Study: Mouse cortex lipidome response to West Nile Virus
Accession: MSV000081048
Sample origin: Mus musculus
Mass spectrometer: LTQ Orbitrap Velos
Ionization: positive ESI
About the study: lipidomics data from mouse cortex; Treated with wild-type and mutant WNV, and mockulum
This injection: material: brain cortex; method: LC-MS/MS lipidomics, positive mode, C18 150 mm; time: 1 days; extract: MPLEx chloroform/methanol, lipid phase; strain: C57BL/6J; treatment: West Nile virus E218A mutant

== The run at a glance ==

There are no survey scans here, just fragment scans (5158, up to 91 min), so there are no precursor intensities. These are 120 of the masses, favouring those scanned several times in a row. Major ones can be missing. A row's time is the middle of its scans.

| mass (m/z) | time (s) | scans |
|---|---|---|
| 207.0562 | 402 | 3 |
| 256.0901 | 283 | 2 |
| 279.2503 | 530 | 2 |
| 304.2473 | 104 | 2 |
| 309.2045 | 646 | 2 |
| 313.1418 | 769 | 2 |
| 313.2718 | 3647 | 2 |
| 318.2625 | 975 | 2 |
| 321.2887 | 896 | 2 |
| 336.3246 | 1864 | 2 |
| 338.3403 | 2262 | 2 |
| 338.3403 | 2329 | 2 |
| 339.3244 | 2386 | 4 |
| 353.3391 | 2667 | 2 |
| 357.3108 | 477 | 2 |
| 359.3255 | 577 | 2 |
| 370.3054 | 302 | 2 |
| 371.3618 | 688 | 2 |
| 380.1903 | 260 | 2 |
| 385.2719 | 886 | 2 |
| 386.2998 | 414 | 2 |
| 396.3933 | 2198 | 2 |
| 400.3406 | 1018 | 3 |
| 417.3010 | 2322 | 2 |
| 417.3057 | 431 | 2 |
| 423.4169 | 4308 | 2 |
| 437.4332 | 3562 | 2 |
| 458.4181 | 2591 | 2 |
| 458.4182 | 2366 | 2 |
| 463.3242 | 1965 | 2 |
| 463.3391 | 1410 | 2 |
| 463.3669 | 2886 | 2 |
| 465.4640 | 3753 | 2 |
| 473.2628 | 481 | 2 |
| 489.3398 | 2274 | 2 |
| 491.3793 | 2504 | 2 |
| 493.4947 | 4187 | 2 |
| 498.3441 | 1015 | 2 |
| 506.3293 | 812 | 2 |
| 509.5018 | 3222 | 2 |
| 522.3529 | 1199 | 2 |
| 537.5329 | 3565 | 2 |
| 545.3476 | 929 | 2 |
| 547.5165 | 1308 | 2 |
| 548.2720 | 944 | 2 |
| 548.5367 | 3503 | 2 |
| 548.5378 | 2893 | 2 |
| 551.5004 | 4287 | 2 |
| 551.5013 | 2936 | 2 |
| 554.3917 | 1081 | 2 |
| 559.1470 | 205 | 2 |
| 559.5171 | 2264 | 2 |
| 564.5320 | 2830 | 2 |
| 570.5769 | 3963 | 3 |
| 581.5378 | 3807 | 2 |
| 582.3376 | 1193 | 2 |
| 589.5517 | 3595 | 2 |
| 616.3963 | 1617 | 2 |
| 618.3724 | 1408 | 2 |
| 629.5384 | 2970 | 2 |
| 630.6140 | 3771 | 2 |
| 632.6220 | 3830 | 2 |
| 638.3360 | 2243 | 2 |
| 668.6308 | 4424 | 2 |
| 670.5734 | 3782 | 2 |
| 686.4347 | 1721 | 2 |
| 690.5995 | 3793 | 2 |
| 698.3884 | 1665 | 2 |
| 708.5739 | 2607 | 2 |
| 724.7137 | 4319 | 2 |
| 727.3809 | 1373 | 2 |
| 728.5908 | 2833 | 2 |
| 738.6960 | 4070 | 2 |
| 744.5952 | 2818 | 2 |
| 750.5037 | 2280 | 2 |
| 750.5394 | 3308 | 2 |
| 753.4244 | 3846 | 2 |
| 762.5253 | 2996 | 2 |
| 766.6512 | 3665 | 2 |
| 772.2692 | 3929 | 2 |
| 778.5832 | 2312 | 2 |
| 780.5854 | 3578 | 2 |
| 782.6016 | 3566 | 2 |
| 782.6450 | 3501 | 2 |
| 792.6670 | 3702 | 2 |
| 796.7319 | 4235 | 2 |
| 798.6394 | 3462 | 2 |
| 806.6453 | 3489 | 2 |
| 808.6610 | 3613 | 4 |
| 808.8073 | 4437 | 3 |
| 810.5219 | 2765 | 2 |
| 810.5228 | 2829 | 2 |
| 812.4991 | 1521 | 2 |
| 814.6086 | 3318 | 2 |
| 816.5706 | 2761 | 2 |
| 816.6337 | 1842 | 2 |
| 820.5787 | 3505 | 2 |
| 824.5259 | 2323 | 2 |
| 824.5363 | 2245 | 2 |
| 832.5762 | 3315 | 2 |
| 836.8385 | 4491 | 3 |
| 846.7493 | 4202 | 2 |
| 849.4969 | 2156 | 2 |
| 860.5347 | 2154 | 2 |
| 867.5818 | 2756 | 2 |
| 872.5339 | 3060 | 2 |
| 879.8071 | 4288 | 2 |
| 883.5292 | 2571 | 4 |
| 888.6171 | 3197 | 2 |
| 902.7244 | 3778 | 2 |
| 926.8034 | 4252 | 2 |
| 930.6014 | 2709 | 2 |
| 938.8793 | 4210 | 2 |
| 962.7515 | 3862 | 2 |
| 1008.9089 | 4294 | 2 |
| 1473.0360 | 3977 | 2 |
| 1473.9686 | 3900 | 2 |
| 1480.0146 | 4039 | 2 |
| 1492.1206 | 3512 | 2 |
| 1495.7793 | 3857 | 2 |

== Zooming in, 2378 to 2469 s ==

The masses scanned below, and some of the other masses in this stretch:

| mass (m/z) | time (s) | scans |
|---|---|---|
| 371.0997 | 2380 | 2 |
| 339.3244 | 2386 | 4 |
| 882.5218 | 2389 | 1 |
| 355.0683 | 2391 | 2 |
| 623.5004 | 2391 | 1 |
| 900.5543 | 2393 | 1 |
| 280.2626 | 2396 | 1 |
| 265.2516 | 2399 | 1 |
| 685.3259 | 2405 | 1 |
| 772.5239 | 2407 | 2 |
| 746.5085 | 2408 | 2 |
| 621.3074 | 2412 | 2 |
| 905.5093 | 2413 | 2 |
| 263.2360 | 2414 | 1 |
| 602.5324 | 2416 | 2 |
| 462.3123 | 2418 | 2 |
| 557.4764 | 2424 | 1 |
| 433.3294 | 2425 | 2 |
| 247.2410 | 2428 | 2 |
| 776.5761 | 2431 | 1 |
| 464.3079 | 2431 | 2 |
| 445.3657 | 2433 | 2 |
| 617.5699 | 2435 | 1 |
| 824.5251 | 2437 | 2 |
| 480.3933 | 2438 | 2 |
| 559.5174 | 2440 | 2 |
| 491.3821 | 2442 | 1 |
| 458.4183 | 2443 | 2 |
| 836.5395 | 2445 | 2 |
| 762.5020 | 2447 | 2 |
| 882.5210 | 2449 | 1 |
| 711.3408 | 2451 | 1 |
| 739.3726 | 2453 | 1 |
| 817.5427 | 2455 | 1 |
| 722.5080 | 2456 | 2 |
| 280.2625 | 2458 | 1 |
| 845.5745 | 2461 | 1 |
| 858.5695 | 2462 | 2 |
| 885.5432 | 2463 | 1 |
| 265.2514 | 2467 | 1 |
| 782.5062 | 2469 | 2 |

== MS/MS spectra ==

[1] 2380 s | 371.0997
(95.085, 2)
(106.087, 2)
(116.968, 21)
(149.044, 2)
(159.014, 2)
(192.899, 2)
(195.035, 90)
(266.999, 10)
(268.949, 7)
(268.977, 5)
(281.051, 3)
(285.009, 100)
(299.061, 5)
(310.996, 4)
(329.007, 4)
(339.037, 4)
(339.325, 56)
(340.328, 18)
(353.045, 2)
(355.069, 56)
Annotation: Reads as siloxane background ion. A better scan would help confirm this. Estimated probability 0.93.

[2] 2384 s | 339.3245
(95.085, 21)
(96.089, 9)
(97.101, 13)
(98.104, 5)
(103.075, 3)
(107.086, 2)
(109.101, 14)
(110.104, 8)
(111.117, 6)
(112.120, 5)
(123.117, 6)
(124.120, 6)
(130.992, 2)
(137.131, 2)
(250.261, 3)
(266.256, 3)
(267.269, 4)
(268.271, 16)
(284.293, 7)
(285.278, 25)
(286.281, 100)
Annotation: The ion is C22H43O2+. A better scan would help confirm this. Much of the strong signal is not assigned to this ion.

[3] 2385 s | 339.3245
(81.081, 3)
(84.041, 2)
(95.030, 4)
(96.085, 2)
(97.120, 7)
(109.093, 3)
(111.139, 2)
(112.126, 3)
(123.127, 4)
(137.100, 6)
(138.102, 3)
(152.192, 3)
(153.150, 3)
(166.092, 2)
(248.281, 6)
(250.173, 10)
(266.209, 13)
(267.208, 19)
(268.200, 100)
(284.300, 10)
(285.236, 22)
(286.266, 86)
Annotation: The ion is C22H43O2+. A better scan would help confirm this. Much of the strong signal is not assigned to this ion.

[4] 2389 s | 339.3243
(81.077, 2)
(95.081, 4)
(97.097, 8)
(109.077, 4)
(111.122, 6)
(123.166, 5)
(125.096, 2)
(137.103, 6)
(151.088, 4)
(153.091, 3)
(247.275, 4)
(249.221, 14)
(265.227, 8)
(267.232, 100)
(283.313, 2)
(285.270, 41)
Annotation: Best ion formula, uncertain: C22H43O2+. Estimated probability 0.90.
Peak assignments:
  267.232 = C17H31O2+

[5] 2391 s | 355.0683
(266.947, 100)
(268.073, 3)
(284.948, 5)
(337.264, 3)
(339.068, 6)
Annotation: Reads as siloxane background ion. A better scan would help confirm this. Estimated probability 0.93.

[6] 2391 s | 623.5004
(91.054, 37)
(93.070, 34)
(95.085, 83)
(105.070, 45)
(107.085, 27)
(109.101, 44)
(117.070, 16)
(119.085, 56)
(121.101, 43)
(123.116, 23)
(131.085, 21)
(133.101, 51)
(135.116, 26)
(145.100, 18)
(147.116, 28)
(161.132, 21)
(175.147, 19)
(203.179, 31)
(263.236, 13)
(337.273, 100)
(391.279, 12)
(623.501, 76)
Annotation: Ion C41H67O4+, likely [M+H-H2O]+ of C41H68O5; structure open. Estimated probability 0.93. Class: Glycerolipids.
Peak assignments:
  91.054 = C7H7+
  93.070 = C7H9+
  95.085 = C7H11+
  105.070 = C8H9+
  107.085 = C8H11+
  109.101 = C8H13+
  117.070 = C9H9+
  119.085 = C9H11+
  121.101 = C9H13+
  123.116 = C9H15+
  131.085 = C10H11+
  133.101 = C10H13+
  135.116 = C10H15+
  145.100 = C11H13+
  147.116 = C11H15+
  161.132 = C12H17+
  175.147 = C13H19+
  203.179 = C15H23+
  263.236 = C18H31O+
  337.273 = C21H37O3+
  623.501 = C41H67O4+ precursor

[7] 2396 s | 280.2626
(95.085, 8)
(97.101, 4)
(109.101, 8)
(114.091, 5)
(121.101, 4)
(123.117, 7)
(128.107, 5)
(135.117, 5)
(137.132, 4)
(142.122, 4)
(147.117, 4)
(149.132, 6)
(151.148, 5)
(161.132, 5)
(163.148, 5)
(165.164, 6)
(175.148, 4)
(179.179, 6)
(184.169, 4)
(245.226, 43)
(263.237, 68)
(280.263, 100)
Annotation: The ion is C18H34NO+. Estimated probability 1.00.
Peak assignments:
  95.085 = C7H11+
  97.101 = C7H13+
  109.101 = C8H13+
  114.091 = C6H12NO+
  121.101 = C9H13+
  123.117 = C9H15+
  128.107 = C7H14NO+
  135.117 = C10H15+
  137.132 = C10H17+
  142.122 = C8H16NO+
  147.117 = C11H15+
  149.132 = C11H17+
  151.148 = C11H19+
  163.148 = C12H19+
  165.164 = C12H21+
  179.179 = C13H23+
  184.169 = C11H22NO+
  245.226 = C18H29+
  263.237 = C18H31O+
  280.263 = C18H34NO+ precursor

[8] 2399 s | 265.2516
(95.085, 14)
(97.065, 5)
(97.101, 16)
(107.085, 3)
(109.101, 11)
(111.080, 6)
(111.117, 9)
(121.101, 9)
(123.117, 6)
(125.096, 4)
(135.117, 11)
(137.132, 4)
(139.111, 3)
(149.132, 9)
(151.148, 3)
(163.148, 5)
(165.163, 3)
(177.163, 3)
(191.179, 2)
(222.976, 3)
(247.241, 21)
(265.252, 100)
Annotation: The ion is C18H33O+. Estimated probability 1.00. Class: Fatty Acyls.
Peak assignments:
  95.085 = C7H11+
  97.065 = C6H9O+
  97.101 = C7H13+
  107.085 = C8H11+
  109.101 = C8H13+
  111.080 = C7H11O+
  111.117 = C8H15+
  121.101 = C9H13+
  123.117 = C9H15+
  125.096 = C8H13O+
  135.117 = C10H15+
  137.132 = C10H17+
  139.111 = C9H15O+
  149.132 = C11H17+
  151.148 = C11H19+
  163.148 = C12H19+
  165.163 = C12H21+
  177.163 = C13H21+
  191.179 = C14H23+
  247.241 = C18H31+
  265.252 = C18H33O+ precursor

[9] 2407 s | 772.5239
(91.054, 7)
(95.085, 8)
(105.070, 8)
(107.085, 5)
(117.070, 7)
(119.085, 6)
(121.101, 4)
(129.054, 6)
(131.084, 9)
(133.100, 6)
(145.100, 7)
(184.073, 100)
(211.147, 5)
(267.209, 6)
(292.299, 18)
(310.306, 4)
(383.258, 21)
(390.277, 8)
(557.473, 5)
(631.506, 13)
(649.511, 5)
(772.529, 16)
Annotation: Best ion formula, uncertain: C45H75NO7P+. Estimated probability 0.86.
Peak assignments:
  91.054 = C7H7+
  95.085 = C7H11+
  105.070 = C8H9+
  107.085 = C8H11+
  117.070 = C9H9+
  119.085 = C9H11+
  121.101 = C9H13+
  129.054 = C6H9O3+
  131.084 = C10H11+
  133.100 = C10H13+
  145.100 = C11H13+
  184.073 = C5H15NO4P+
  211.147 = C16H19+
  292.299 = C20H38N+
  383.258 = C25H35O3+
  557.473 = C40H61O+
  772.529 = C45H75NO7P+ precursor

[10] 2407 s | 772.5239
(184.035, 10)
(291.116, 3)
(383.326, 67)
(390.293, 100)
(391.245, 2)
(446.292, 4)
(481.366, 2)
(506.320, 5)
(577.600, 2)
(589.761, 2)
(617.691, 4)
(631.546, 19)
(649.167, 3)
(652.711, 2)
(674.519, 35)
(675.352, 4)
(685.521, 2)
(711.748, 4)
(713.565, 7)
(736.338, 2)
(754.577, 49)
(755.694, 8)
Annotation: Best ion formula, uncertain: C45H75NO7P+. A better scan would help confirm this.

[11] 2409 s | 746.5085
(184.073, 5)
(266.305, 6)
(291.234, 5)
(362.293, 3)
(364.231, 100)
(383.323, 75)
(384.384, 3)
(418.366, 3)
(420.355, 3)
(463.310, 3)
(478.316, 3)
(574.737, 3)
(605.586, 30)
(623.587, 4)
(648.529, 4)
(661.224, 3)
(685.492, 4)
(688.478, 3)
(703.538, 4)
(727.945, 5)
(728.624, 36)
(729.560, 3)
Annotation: Best ion formula, uncertain: C43H73NO7P+.

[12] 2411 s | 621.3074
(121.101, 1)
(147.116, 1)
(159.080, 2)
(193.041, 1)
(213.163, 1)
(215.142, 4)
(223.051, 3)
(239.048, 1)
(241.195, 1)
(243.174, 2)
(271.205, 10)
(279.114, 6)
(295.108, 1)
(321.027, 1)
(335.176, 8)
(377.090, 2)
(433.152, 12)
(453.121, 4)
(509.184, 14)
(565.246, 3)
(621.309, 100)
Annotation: Ion C33H51O7P2+, likely [M+H]+ of C33H50O7P2; structure open. Estimated probability 0.96.
Peak assignments:
  121.101 = C9H13+
  147.116 = C11H15+
  159.080 = C11H11O+
  213.163 = C16H21+
  215.142 = C15H19O+
  223.051 = C11H12O3P+
  241.195 = C18H25+
  243.174 = C17H23O+
  271.205 = C19H27O+
  279.114 = C15H20O3P+
  295.108 = C15H20O4P+
  321.027 = C11H15O7P2+
  335.176 = C19H28O3P+
  377.090 = C15H23O7P2+
  433.152 = C19H31O7P2+
  453.121 = C21H27O7P2+
  509.184 = C25H35O7P2+
  565.246 = C29H43O7P2+
  621.309 = C33H51O7P2+ precursor

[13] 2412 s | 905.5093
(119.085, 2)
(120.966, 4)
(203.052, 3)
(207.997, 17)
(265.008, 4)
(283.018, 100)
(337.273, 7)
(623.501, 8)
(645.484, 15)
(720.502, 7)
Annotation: Lipid PI 38:6 (C47H79O13P, [M+Na]+); chains and positions are not fixed. Estimated probability 0.95.
Peak assignments:
  283.018 = C6H13NaO9P+
  337.273 = C21H37O3+

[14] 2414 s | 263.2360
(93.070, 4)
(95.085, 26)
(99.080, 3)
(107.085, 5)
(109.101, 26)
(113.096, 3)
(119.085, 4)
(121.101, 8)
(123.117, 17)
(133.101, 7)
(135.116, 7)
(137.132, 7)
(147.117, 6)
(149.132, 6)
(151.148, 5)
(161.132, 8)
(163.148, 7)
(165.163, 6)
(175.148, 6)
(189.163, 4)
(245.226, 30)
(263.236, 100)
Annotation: The ion is C18H31O+. Estimated probability 1.00. Class: Fatty Acyls.
Peak assignments:
  93.070 = C7H9+
  95.085 = C7H11+
  99.080 = C6H11O+
  107.085 = C8H11+
  109.101 = C8H13+
  113.096 = C7H13O+
  119.085 = C9H11+
  121.101 = C9H13+
  123.117 = C9H15+
  133.101 = C10H13+
  135.116 = C10H15+
  137.132 = C10H17+
  147.117 = C11H15+
  149.132 = C11H17+
  151.148 = C11H19+
  161.132 = C12H17+
  163.148 = C12H19+
  165.163 = C12H21+
  175.148 = C13H19+
  189.163 = C14H21+
  245.226 = C18H29+
  263.236 = C18H31O+ precursor

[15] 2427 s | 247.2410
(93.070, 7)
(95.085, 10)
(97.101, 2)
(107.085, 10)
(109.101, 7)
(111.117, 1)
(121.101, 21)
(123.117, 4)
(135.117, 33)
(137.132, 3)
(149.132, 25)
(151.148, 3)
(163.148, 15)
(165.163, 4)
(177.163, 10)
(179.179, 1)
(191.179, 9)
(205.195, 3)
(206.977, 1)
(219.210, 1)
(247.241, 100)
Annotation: The ion is C18H31+. Estimated probability 1.00.
Peak assignments:
  93.070 = C7H9+
  95.085 = C7H11+
  97.101 = C7H13+
  107.085 = C8H11+
  109.101 = C8H13+
  121.101 = C9H13+
  123.117 = C9H15+
  135.117 = C10H15+
  137.132 = C10H17+
  149.132 = C11H17+
  151.148 = C11H19+
  163.148 = C12H19+
  165.163 = C12H21+
  177.163 = C13H21+
  179.179 = C13H23+
  191.179 = C14H23+
  205.195 = C15H25+
  247.241 = C18H31+ precursor

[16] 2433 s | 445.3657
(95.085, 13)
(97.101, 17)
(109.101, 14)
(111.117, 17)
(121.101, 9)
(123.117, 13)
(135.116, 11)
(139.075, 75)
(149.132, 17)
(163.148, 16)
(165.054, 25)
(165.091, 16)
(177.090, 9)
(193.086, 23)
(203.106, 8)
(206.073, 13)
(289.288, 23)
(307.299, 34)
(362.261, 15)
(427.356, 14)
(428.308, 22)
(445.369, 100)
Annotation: The ion is C29H49O3+. Estimated probability 0.91.
Peak assignments:
  95.085 = C7H11+
  97.101 = C7H13+
  109.101 = C8H13+
  111.117 = C8H15+
  121.101 = C9H13+
  123.117 = C9H15+
  135.116 = C10H15+
  139.075 = C8H11O2+
  149.132 = C11H17+
  163.148 = C12H19+
  165.054 = C9H9O3+
  165.091 = C10H13O2+
  177.090 = C11H13O2+
  193.086 = C11H13O3+
  203.106 = C13H15O2+
  289.288 = C21H37+
  307.299 = C21H39O+
  427.356 = C29H47O2+
  445.369 = C29H49O3+ precursor

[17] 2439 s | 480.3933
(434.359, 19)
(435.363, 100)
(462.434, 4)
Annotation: Ranked ion formulas (unconfirmed): C31H50N3O+, score 0.18.

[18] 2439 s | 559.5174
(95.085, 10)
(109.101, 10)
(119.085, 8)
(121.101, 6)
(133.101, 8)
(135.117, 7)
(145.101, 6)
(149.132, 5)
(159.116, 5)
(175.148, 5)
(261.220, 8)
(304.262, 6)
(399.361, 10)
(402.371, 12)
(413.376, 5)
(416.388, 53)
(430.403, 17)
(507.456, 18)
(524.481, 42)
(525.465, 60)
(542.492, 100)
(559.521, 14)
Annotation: Best ion formula, uncertain: C36H67N2O2+. Estimated probability 0.81.
Peak assignments:
  95.085 = C7H11+
  109.101 = C8H13+
  119.085 = C9H11+
  121.101 = C9H13+
  133.101 = C10H13+
  135.117 = C10H15+
  145.101 = C11H13+
  149.132 = C11H17+
  159.116 = C12H15+
  175.148 = C13H19+
  261.220 = C18H29O+
  304.262 = C20H34NO+
  399.361 = C28H47O+
  402.371 = C27H48NO+
  413.376 = C29H49O+
  416.388 = C28H50NO+
  430.403 = C29H52NO+
  524.481 = C36H62NO+
  542.492 = C36H64NO2+
  559.521 = C36H67N2O2+ precursor

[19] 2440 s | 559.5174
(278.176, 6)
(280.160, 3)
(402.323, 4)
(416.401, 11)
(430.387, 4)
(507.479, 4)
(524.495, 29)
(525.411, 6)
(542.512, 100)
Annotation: Best ion formula, uncertain: C36H67N2O2+. A better scan would help confirm this.

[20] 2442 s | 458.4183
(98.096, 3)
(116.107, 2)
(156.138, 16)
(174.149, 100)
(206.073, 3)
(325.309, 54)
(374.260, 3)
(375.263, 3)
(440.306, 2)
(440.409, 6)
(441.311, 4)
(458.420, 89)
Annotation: Ion C27H56NO4+, likely [M+H]+ of C27H55NO4; structure open. Estimated probability 0.94. Class: Fatty Acyls.
Structure candidates for C27H55NO4 [M+H]+, most likely first:
  CCCCCCCCCCCCCCCCCC(=O)OC(C)CN(CC(C)O)CC(C)O (in silico): 0.10
  none of these: 0.90
Peak assignments:
  156.138 = C9H18NO+
  174.149 = C9H20NO2+
  325.309 = C21H41O2+
  440.409 = C27H54NO3+
  458.420 = C27H56NO4+ precursor

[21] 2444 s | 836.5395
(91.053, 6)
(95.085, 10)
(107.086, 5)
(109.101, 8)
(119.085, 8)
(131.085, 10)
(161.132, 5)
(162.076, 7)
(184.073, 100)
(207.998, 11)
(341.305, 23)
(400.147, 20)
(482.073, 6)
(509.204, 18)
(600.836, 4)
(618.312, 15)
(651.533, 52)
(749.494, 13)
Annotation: Fragments are those of a phosphatidylserine. Mass fits PS 40:6, C46H78NO10P, as [M+H]+. Sum composition; the individual chains are not resolved.
Peak assignments:
  91.053 = C7H7+
  95.085 = C7H11+
  107.086 = C8H11+
  109.101 = C8H13+
  119.085 = C9H11+
  131.085 = C10H11+
  161.132 = C12H17+
  162.076 = C6H12NO4+
  341.305 = C21H41O3+

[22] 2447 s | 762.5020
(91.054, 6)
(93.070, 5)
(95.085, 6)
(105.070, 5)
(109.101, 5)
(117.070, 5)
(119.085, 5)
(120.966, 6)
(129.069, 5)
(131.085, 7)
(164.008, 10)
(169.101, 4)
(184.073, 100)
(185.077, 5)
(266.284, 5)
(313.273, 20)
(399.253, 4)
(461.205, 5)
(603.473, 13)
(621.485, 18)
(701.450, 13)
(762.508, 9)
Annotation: The ion is C43H73NO8P+. Estimated probability 0.96. Class: Glycerophospholipids.
Peak assignments:
  91.054 = C7H7+
  93.070 = C7H9+
  95.085 = C7H11+
  105.070 = C8H9+
  109.101 = C8H13+
  117.070 = C9H9+
  119.085 = C9H11+
  129.069 = C10H9+
  131.085 = C10H11+
  169.101 = C13H13+
  184.073 = C5H15NO4P+
  266.284 = C18H36N+
  313.273 = C19H37O3+
  399.253 = C25H35O4+
  701.450 = C41H66O7P+
  762.508 = C43H73NO8P+ precursor

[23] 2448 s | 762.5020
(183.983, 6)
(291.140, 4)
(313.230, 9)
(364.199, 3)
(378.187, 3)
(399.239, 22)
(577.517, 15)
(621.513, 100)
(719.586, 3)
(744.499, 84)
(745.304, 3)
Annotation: The ion is C43H73NO8P+. Estimated probability 0.94. Class: Glycerophospholipids. A better scan would help confirm this.
Peak assignments:
  577.517 = C37H69O4+

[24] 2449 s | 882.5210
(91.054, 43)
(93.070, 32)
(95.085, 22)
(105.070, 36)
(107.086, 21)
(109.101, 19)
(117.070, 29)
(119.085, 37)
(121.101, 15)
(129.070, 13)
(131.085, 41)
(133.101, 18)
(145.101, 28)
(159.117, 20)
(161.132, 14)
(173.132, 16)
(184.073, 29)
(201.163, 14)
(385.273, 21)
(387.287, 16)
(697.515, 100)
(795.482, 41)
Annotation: phosphatidylserine; PS 44:11; C50H76NO10P; [M+H]+.
Peak assignments:
  91.054 = C7H7+
  93.070 = C7H9+
  95.085 = C7H11+
  105.070 = C8H9+
  107.086 = C8H11+
  109.101 = C8H13+
  117.070 = C9H9+
  119.085 = C9H11+
  121.101 = C9H13+
  129.070 = C10H9+
  131.085 = C10H11+
  133.101 = C10H13+
  145.101 = C11H13+
  159.117 = C12H15+
  161.132 = C12H17+
  173.132 = C13H17+
  201.163 = C15H21+
  385.273 = C25H37O3+
  387.287 = C25H39O3+

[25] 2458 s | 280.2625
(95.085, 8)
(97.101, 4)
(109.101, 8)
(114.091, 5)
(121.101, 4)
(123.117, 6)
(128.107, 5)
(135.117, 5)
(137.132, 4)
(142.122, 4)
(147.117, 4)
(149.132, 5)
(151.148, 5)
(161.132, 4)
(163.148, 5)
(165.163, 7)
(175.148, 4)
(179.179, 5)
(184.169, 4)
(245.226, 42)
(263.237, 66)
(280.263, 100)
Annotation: The ion is C18H34NO+. Estimated probability 1.00. Class: Fatty Acyls.
Peak assignments:
  95.085 = C7H11+
  97.101 = C7H13+
  109.101 = C8H13+
  114.091 = C6H12NO+
  121.101 = C9H13+
  123.117 = C9H15+
  128.107 = C7H14NO+
  135.117 = C10H15+
  137.132 = C10H17+
  142.122 = C8H16NO+
  147.117 = C11H15+
  149.132 = C11H17+
  151.148 = C11H19+
  163.148 = C12H19+
  165.163 = C12H21+
  179.179 = C13H23+
  184.169 = C11H22NO+
  245.226 = C18H29+
  263.237 = C18H31O+
  280.263 = C18H34NO+ precursor

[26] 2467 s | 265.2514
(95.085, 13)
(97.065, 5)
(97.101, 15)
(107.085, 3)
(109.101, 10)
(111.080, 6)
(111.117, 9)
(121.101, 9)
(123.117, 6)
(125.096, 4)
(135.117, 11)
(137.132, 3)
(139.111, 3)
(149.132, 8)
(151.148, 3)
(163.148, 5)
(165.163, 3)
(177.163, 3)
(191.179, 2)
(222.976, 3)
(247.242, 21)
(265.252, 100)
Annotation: The ion is C18H33O+. Estimated probability 1.00. Class: Fatty Acyls.
Peak assignments:
  95.085 = C7H11+
  97.065 = C6H9O+
  97.101 = C7H13+
  107.085 = C8H11+
  109.101 = C8H13+
  111.080 = C7H11O+
  111.117 = C8H15+
  121.101 = C9H13+
  123.117 = C9H15+
  125.096 = C8H13O+
  135.117 = C10H15+
  137.132 = C10H17+
  139.111 = C9H15O+
  149.132 = C11H17+
  151.148 = C11H19+
  163.148 = C12H19+
  165.163 = C12H21+
  177.163 = C13H21+
  191.179 = C14H23+
  247.242 = C18H31+
  265.252 = C18H33O+ precursor

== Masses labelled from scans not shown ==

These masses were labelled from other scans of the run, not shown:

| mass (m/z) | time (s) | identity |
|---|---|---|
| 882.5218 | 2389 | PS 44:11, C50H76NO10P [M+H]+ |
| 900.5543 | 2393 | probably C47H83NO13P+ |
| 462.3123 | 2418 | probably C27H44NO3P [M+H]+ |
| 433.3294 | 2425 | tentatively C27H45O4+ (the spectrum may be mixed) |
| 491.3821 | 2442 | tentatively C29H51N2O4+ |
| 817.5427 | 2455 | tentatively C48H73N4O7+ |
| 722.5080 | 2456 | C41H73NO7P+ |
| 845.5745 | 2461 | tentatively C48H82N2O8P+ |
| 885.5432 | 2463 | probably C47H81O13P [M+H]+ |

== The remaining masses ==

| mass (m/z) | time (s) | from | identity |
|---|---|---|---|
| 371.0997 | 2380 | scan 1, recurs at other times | probably a siloxane background ion (perhaps background, or a peak's tail) |
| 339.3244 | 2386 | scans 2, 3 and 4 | probably C22H43O2+ (the spectrum may be mixed) |
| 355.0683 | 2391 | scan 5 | probably a siloxane background ion |
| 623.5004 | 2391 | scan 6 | probably C41H68O5 [M+H-H2O]+ |
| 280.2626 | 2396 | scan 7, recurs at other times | C18H34NO+ (perhaps background, or a peak's tail) |
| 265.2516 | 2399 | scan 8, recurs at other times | C18H33O+ (perhaps background, or a peak's tail) |
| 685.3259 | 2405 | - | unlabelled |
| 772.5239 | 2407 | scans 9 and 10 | tentatively C45H75NO7P+ |
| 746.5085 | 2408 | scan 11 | tentatively C43H73NO7P+ |
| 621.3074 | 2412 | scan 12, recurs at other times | probably C33H50O7P2 [M+H]+ (perhaps background, or a peak's tail) |
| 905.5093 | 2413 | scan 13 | PI 38:6, C47H79O13P [M+Na]+ |
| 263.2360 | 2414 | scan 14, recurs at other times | C18H31O+ (perhaps background, or a peak's tail) |
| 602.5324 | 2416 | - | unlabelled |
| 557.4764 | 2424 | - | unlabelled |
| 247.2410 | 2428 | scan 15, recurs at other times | C18H31+ (perhaps background, or a peak's tail) |
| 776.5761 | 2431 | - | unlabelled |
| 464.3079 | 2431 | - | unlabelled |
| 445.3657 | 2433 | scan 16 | C29H49O3+ |
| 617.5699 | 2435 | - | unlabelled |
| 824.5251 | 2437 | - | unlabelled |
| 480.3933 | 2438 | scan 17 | unlabelled |
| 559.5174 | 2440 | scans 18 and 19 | tentatively C36H67N2O2+ |
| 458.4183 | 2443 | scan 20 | probably C27H55NO4 [M+H]+ |
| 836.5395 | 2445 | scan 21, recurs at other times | PS 40:6, C46H78NO10P [M+H]+ (perhaps background, or a peak's tail) |
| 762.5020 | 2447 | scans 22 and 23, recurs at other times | C43H73NO8P+ (perhaps background, or a peak's tail) |
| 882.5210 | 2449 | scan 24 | PS 44:11, C50H76NO10P [M+H]+ |
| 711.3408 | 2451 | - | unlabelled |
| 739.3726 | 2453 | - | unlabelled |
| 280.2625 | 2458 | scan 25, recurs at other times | C18H34NO+ (perhaps background, or a peak's tail) |
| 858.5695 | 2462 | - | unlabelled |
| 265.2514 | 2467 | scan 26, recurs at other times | C18H33O+ (perhaps background, or a peak's tail) |
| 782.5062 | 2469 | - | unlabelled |